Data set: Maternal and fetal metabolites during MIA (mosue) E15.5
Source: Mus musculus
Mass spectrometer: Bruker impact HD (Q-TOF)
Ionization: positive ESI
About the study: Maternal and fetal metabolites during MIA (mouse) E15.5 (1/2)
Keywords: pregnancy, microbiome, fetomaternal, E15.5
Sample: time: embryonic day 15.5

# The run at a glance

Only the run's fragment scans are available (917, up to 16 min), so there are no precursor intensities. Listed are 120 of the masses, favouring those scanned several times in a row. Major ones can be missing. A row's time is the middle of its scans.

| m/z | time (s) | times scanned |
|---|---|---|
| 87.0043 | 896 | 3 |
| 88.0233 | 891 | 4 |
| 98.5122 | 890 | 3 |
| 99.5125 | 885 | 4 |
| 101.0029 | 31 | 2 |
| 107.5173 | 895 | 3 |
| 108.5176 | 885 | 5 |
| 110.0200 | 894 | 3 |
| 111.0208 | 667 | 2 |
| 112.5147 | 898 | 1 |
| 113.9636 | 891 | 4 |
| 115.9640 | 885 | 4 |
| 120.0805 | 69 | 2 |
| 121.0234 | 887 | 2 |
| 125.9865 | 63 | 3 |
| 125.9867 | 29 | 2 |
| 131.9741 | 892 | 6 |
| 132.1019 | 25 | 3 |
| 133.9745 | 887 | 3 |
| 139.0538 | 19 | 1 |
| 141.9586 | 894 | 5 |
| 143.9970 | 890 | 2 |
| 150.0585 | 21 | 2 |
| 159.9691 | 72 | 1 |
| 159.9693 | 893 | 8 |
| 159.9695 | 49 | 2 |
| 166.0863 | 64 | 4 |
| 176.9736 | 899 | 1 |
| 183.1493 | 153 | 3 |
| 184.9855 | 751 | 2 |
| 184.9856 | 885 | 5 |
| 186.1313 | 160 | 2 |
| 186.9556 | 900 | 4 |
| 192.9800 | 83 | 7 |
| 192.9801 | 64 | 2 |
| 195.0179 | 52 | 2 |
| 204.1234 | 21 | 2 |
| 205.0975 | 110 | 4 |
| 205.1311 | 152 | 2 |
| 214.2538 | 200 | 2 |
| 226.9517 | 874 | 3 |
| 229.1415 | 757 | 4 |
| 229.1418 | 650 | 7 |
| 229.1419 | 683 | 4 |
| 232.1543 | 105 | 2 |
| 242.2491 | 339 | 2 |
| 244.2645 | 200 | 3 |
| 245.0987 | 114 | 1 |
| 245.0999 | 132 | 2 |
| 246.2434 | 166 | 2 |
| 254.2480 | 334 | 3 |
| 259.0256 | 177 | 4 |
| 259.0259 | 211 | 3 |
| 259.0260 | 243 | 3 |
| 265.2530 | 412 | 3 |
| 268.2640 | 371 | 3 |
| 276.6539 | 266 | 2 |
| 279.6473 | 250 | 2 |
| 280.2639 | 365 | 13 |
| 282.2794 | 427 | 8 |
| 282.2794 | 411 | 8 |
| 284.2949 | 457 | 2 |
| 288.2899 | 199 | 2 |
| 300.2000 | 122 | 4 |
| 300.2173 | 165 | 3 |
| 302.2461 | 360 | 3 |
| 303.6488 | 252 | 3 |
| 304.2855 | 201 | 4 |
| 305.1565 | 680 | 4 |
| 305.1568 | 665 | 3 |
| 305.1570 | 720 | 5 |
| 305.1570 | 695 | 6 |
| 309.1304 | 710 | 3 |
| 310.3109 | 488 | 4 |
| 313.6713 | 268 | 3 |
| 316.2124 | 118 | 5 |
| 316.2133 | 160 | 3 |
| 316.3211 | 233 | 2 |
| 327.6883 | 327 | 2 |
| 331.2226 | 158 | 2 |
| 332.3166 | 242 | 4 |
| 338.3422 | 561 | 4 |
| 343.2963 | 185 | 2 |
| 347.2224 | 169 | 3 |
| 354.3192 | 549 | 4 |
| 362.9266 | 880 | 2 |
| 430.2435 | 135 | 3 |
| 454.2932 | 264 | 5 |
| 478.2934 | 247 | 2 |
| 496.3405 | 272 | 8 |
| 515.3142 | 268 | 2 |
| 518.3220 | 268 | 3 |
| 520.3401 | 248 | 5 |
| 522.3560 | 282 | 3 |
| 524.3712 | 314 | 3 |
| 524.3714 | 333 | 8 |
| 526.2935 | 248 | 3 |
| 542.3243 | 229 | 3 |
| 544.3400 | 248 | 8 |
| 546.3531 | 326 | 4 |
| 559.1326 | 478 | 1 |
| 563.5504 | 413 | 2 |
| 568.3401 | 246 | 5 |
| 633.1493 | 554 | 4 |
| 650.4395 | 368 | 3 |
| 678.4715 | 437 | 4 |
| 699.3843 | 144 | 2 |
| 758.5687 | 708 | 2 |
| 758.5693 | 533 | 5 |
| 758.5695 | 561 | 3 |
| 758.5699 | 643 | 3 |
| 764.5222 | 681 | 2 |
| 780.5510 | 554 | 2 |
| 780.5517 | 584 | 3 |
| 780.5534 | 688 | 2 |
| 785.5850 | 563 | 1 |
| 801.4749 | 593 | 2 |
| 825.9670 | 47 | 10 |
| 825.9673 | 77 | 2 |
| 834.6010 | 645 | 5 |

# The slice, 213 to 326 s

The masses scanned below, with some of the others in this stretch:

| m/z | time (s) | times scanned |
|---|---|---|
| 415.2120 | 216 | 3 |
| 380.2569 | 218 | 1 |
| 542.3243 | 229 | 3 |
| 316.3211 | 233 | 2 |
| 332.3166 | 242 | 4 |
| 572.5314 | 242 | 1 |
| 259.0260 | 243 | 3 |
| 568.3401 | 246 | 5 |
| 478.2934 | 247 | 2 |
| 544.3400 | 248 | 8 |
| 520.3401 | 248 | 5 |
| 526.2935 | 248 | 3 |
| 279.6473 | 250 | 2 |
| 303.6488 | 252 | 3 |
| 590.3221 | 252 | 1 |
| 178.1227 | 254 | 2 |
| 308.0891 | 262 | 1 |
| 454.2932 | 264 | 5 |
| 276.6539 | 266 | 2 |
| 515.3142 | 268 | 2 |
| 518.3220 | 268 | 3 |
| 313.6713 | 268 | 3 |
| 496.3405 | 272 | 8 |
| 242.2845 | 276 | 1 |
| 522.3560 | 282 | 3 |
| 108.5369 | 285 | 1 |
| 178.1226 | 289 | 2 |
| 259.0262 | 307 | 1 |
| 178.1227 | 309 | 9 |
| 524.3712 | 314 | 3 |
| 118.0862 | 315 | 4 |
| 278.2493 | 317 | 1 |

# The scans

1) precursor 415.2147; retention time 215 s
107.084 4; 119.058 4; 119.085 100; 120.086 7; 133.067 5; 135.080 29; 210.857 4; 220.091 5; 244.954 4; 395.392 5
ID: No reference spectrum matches. No confident formula.

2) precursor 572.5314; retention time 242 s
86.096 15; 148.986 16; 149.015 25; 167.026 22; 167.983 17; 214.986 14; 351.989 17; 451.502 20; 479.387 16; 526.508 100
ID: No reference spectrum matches. No confident formula.

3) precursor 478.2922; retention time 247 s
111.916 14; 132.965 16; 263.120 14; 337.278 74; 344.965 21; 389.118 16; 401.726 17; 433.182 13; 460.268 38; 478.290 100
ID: Ion formula probably C23H45NO7P+. Much of the strong signal is not assigned to this ion.

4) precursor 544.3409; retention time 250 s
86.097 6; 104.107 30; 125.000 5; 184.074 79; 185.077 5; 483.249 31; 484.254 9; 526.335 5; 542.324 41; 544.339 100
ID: Likely the lipid LPC 20:4 (C28H50NO7P, [M+H]+).
Assigned peaks: m/z 544.339 C28H51NO7P+ precursor; m/z 104.107 C5H14NO+; m/z 86.097 C5H12N+

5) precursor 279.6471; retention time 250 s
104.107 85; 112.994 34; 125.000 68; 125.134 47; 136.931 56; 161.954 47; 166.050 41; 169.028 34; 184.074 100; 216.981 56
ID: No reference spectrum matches. No confident formula.

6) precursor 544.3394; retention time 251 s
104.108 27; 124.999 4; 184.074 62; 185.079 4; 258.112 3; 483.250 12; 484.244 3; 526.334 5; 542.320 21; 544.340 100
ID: Likely the lipid LPC 20:4 (C28H50NO7P, [M+H]+).
Assigned peaks: m/z 544.340 C28H51NO7P+ precursor; m/z 258.112 C15H16NO3+; m/z 124.999 C2H6O4P+; m/z 104.108 C5H14NO+

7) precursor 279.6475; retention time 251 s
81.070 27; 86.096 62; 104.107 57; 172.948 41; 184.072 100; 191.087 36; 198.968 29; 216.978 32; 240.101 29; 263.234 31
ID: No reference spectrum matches. No confident formula.

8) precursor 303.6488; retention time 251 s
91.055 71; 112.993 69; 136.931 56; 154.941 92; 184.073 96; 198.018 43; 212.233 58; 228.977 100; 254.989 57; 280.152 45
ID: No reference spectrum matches. No confident formula.

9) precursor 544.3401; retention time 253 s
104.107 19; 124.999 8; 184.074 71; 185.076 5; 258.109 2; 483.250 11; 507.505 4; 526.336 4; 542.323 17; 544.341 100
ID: Lipid: LPC 20:4 (C28H50NO7P, [M+H]+).
Assigned peaks: m/z 544.341 C28H51NO7P+ precursor; m/z 124.999 C2H6O4P+; m/z 104.107 C5H14NO+

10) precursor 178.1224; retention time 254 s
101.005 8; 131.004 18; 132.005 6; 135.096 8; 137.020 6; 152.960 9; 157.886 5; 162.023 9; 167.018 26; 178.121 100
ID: Ion formula probably C11H16NO+. A better scan would help confirm this.

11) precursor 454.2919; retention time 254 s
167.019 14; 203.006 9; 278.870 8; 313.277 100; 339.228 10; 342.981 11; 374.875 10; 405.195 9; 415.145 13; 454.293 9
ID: Ion formula C21H45NO7P+; adduct and structure open. Much of the strong signal is not assigned to this ion.

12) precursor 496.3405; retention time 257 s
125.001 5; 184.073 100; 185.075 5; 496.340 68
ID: Ion formula C24H51NO7P+; adduct and structure open. Likely class: Glycerophospholipids.
Assigned peaks: m/z 496.340 C24H51NO7P+ precursor; m/z 184.073 C5H15NO4P+

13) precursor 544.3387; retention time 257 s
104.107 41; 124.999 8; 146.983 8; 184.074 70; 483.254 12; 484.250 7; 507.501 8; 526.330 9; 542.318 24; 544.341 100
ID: A weak lead: LPC 20:4, C28H50NO7P, [M+H]+.
Assigned peaks: m/z 544.341 C28H51NO7P+ precursor; m/z 526.330 C28H49NO6P+ (loss of H2O); m/z 146.983 C4H4O4P+; m/z 124.999 C2H6O4P+; m/z 104.107 C5H14NO+

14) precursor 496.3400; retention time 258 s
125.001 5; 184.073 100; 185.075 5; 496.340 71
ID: Ion formula C24H51NO7P+; adduct and structure open. Likely class: Glycerophospholipids.
Assigned peaks: m/z 496.340 C24H51NO7P+ precursor; m/z 184.073 C5H15NO4P+

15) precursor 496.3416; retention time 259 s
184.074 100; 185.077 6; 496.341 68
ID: Ion formula C24H51NO7P+; adduct and structure open. Likely class: Glycerophospholipids.
Assigned peaks: m/z 496.341 C24H51NO7P+ precursor; m/z 184.074 C5H15NO4P+

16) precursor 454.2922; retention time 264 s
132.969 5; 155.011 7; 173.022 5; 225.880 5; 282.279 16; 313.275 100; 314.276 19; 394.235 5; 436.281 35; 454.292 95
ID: LPE 16:0, C21H44NO7P, [M+H]+; lysophosphatidylethanolamine by its class-specific fragments. Branching and the place of the chain on the backbone are not determined.
Assigned peaks: m/z 454.292 C21H45NO7P+ precursor; m/z 436.281 C21H43NO6P+ (loss of H2O); m/z 394.235 C18H37NO6P+ (loss of C3H8O); m/z 282.279 C18H36NO+; m/z 155.011 C3H8O5P+

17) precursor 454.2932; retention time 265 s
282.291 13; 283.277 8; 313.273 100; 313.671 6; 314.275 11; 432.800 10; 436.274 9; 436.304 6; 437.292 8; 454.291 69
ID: LPE 16:0, C21H44NO7P, [M+H]+; lysophosphatidylethanolamine by its class-specific fragments.
Assigned peaks: m/z 454.291 C21H45NO7P+ precursor; m/z 313.273 C19H37O3+

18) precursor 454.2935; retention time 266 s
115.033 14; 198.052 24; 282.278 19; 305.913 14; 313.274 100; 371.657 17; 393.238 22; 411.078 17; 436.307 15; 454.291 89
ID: [M+H]+ of LPE 16:0, C21H44NO7P (rule-based lipid annotation). The spectrum gives chain length, not branching or attachment site.
Assigned peaks: m/z 454.291 C21H45NO7P+ precursor; m/z 393.238 C19H38O6P+ (loss of C2H7NO); m/z 313.274 C19H37O3+; m/z 282.278 C18H36NO+; m/z 198.052 C5H13NO5P+

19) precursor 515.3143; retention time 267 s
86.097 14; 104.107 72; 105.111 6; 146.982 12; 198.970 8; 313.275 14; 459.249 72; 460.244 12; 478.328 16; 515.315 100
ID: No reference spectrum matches. No confident formula. Precursor loses C4H8 to 459.249.

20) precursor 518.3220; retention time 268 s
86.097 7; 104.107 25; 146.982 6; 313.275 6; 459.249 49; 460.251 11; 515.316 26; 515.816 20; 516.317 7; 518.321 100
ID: Likely the lipid LPC 16:0 (C24H50NO7P, [M+Na]+).
Assigned peaks: m/z 518.321 C24H50NNaO7P+ precursor; m/z 459.249 C21H41NaO7P+ (loss of C3H9N); m/z 146.982 C2H5NaO4P+; m/z 104.107 C5H14NO+; m/z 86.097 C5H12N+

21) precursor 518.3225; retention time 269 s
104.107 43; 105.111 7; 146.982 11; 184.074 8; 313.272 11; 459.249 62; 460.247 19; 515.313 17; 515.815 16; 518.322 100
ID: Likely the lipid LPC 16:0 (C24H50NO7P, [M+Na]+).
Assigned peaks: m/z 459.249 C21H41NaO7P+ (loss of C3H9N); m/z 313.272 C19H37O3+; m/z 146.982 C2H5NaO4P+; m/z 104.107 C5H14NO+

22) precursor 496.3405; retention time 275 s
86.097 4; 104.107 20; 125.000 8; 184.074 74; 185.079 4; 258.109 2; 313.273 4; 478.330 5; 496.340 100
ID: Elutes with scan 20, and the two masses fit one molecule, C24H50NO7P, as [M+Na]+ there and [M+H]+ here. Level 3: LPC 16:0 | C24H50NO7P | [M+H]+. The spectrum gives chain length, not branching or attachment site.
Assigned peaks: m/z 496.340 C24H51NO7P+ precursor; m/z 478.330 C24H49NO6P+ (loss of H2O); m/z 313.273 C19H37O3+; m/z 125.000 C2H6O4P+; m/z 104.107 C5H14NO+; m/z 86.097 C5H12N+

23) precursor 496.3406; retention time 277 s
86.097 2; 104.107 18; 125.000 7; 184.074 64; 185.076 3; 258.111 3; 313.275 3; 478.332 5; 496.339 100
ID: Comes out with scan 20, and the two masses fit one molecule, C24H50NO7P, as [M+Na]+ there and [M+H]+ here. Fragments are those of a lysophosphatidylcholine. Mass fits LPC 16:0, C24H50NO7P, as [M+H]+. Branching and the place of the chain on the backbone are not determined.
Assigned peaks: m/z 496.339 C24H51NO7P+ precursor; m/z 184.074 C5H15NO4P+; m/z 125.000 C2H6O4P+; m/z 104.107 C5H14NO+

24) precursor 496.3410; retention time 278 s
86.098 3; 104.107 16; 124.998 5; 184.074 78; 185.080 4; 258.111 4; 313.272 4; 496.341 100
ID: Elutes with scan 20, and together they fit one molecule, C24H50NO7P, as [M+Na]+ there and [M+H]+ here. Fragments are those of a lysophosphatidylcholine. Mass fits LPC 16:0, C24H50NO7P, as [M+H]+. The spectrum gives chain length, not branching or attachment site.
Assigned peaks: m/z 496.341 C24H51NO7P+ precursor; m/z 313.272 C19H37O3+; m/z 185.080 C9H13O4+; m/z 104.107 C5H14NO+

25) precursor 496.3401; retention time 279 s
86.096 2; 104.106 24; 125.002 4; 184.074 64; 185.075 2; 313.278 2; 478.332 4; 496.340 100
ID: Comes out with scan 20, and together they fit one molecule, C24H50NO7P, as [M+Na]+ there and [M+H]+ here. lysophosphatidylcholine; LPC 16:0; C24H50NO7P; [M+H]+.
Assigned peaks: m/z 496.340 C24H51NO7P+ precursor; m/z 104.106 C5H14NO+

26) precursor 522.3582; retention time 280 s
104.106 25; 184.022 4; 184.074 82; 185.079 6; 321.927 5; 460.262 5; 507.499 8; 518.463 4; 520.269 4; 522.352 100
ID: Ion formula probably C26H53NO7P+. Likely class: Glycerophospholipids.
Assigned peaks: m/z 522.352 C26H53NO7P+ precursor; m/z 104.106 C5H14NO+

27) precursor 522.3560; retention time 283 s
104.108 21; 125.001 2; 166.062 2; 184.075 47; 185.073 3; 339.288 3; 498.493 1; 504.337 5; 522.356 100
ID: Ion formula C26H53NO7P+; adduct and structure open. Likely class: Glycerophospholipids. A better scan would help confirm this.
Assigned peaks: m/z 522.356 C26H53NO7P+ precursor; m/z 339.288 C21H39O3+; m/z 184.075 C12H10NO+

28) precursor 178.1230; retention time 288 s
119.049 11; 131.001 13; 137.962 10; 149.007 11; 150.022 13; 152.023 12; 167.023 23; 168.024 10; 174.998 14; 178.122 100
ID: Ion formula probably C11H16NO+. A better scan would help confirm this.

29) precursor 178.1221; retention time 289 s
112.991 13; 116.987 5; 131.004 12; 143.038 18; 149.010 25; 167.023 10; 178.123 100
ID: Ion formula probably C11H16NO+.

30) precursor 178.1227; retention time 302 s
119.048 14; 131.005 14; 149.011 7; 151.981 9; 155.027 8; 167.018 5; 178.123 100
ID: Ion formula probably C11H16NO+.

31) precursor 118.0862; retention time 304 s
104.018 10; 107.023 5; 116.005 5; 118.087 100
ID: Ion formula probably C5H12NO2+.

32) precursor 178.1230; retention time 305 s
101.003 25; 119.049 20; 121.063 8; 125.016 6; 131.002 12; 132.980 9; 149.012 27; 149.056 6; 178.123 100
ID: Ion formula probably C11H16NO+. A better scan would help confirm this.

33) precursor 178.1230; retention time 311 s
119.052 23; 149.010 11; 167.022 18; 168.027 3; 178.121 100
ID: Ion formula probably C11H16NO+. A better scan would help confirm this.

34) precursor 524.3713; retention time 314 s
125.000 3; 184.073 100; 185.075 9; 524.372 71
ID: Ion formula C26H55NO7P+; adduct and structure open. Likely class: Glycerophospholipids.
Assigned peaks: m/z 524.372 C26H55NO7P+ precursor; m/z 184.073 C5H15NO4P+

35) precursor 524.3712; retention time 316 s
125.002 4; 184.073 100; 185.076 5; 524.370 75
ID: Ion formula C26H55NO7P+; adduct and structure open. Likely class: Glycerophospholipids.
Assigned peaks: m/z 524.370 C26H55NO7P+ precursor; m/z 184.073 C5H15NO4P+

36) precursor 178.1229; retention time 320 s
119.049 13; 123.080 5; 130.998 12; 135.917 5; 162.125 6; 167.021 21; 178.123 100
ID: Ion formula probably C11H16NO+.

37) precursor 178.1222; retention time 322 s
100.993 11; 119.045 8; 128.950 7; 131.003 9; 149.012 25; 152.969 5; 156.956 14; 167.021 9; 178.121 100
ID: Ion formula probably C11H16NO+. A better scan would help confirm this.

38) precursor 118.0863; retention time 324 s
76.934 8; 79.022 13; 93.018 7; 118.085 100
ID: Ion formula probably C5H12NO2+.

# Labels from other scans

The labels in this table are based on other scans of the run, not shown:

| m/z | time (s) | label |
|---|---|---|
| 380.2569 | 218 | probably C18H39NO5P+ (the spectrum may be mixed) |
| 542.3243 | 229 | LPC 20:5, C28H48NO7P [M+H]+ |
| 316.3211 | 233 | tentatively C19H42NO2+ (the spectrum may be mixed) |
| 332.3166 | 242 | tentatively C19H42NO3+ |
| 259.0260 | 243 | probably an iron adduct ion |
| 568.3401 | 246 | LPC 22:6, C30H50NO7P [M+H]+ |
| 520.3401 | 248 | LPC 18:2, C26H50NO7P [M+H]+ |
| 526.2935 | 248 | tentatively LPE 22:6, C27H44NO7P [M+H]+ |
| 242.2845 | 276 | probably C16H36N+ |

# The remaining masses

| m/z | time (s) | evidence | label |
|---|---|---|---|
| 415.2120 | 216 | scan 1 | not assigned |
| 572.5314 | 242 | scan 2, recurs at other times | not assigned (perhaps background, or a peak's tail) |
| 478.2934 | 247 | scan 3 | tentatively C23H45NO7P+ (the spectrum may be mixed) |
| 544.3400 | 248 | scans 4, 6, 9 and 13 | likely LPC 20:4, C28H50NO7P [M+H]+ |
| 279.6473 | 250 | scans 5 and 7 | not assigned |
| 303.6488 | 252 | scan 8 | not assigned |
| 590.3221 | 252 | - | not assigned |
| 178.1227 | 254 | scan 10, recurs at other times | tentatively C11H16NO+ (perhaps background, or a peak's tail) |
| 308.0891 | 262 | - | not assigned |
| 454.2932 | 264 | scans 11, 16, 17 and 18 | LPE 16:0, C21H44NO7P [M+H]+ |
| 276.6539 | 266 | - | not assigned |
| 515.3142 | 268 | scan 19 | not assigned |
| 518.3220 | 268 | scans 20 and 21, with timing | probably [M+Na]+ of the molecule that gives 496.3405 (LPC 16:0) |
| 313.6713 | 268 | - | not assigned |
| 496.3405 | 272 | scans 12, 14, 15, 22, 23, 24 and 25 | LPC 16:0, C24H50NO7P [M+H]+ |
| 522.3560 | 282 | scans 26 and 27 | tentatively C26H53NO7P+ |
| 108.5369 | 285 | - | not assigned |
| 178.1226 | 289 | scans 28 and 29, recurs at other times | tentatively C11H16NO+ (perhaps background, or a peak's tail) |
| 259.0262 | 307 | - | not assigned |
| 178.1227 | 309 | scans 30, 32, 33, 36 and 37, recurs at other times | tentatively C11H16NO+ (perhaps background, or a peak's tail) |
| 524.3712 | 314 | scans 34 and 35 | C26H55NO7P+ |
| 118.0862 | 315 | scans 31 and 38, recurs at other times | tentatively C5H12NO2+ (perhaps background, or a peak's tail) |
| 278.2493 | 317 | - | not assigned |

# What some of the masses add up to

- At 272 s, 2 masses probably come from one molecule, LPC 16:0 (C24H50NO7P): 496.3405 [M+H]+ and 518.3220 [M+Na]+.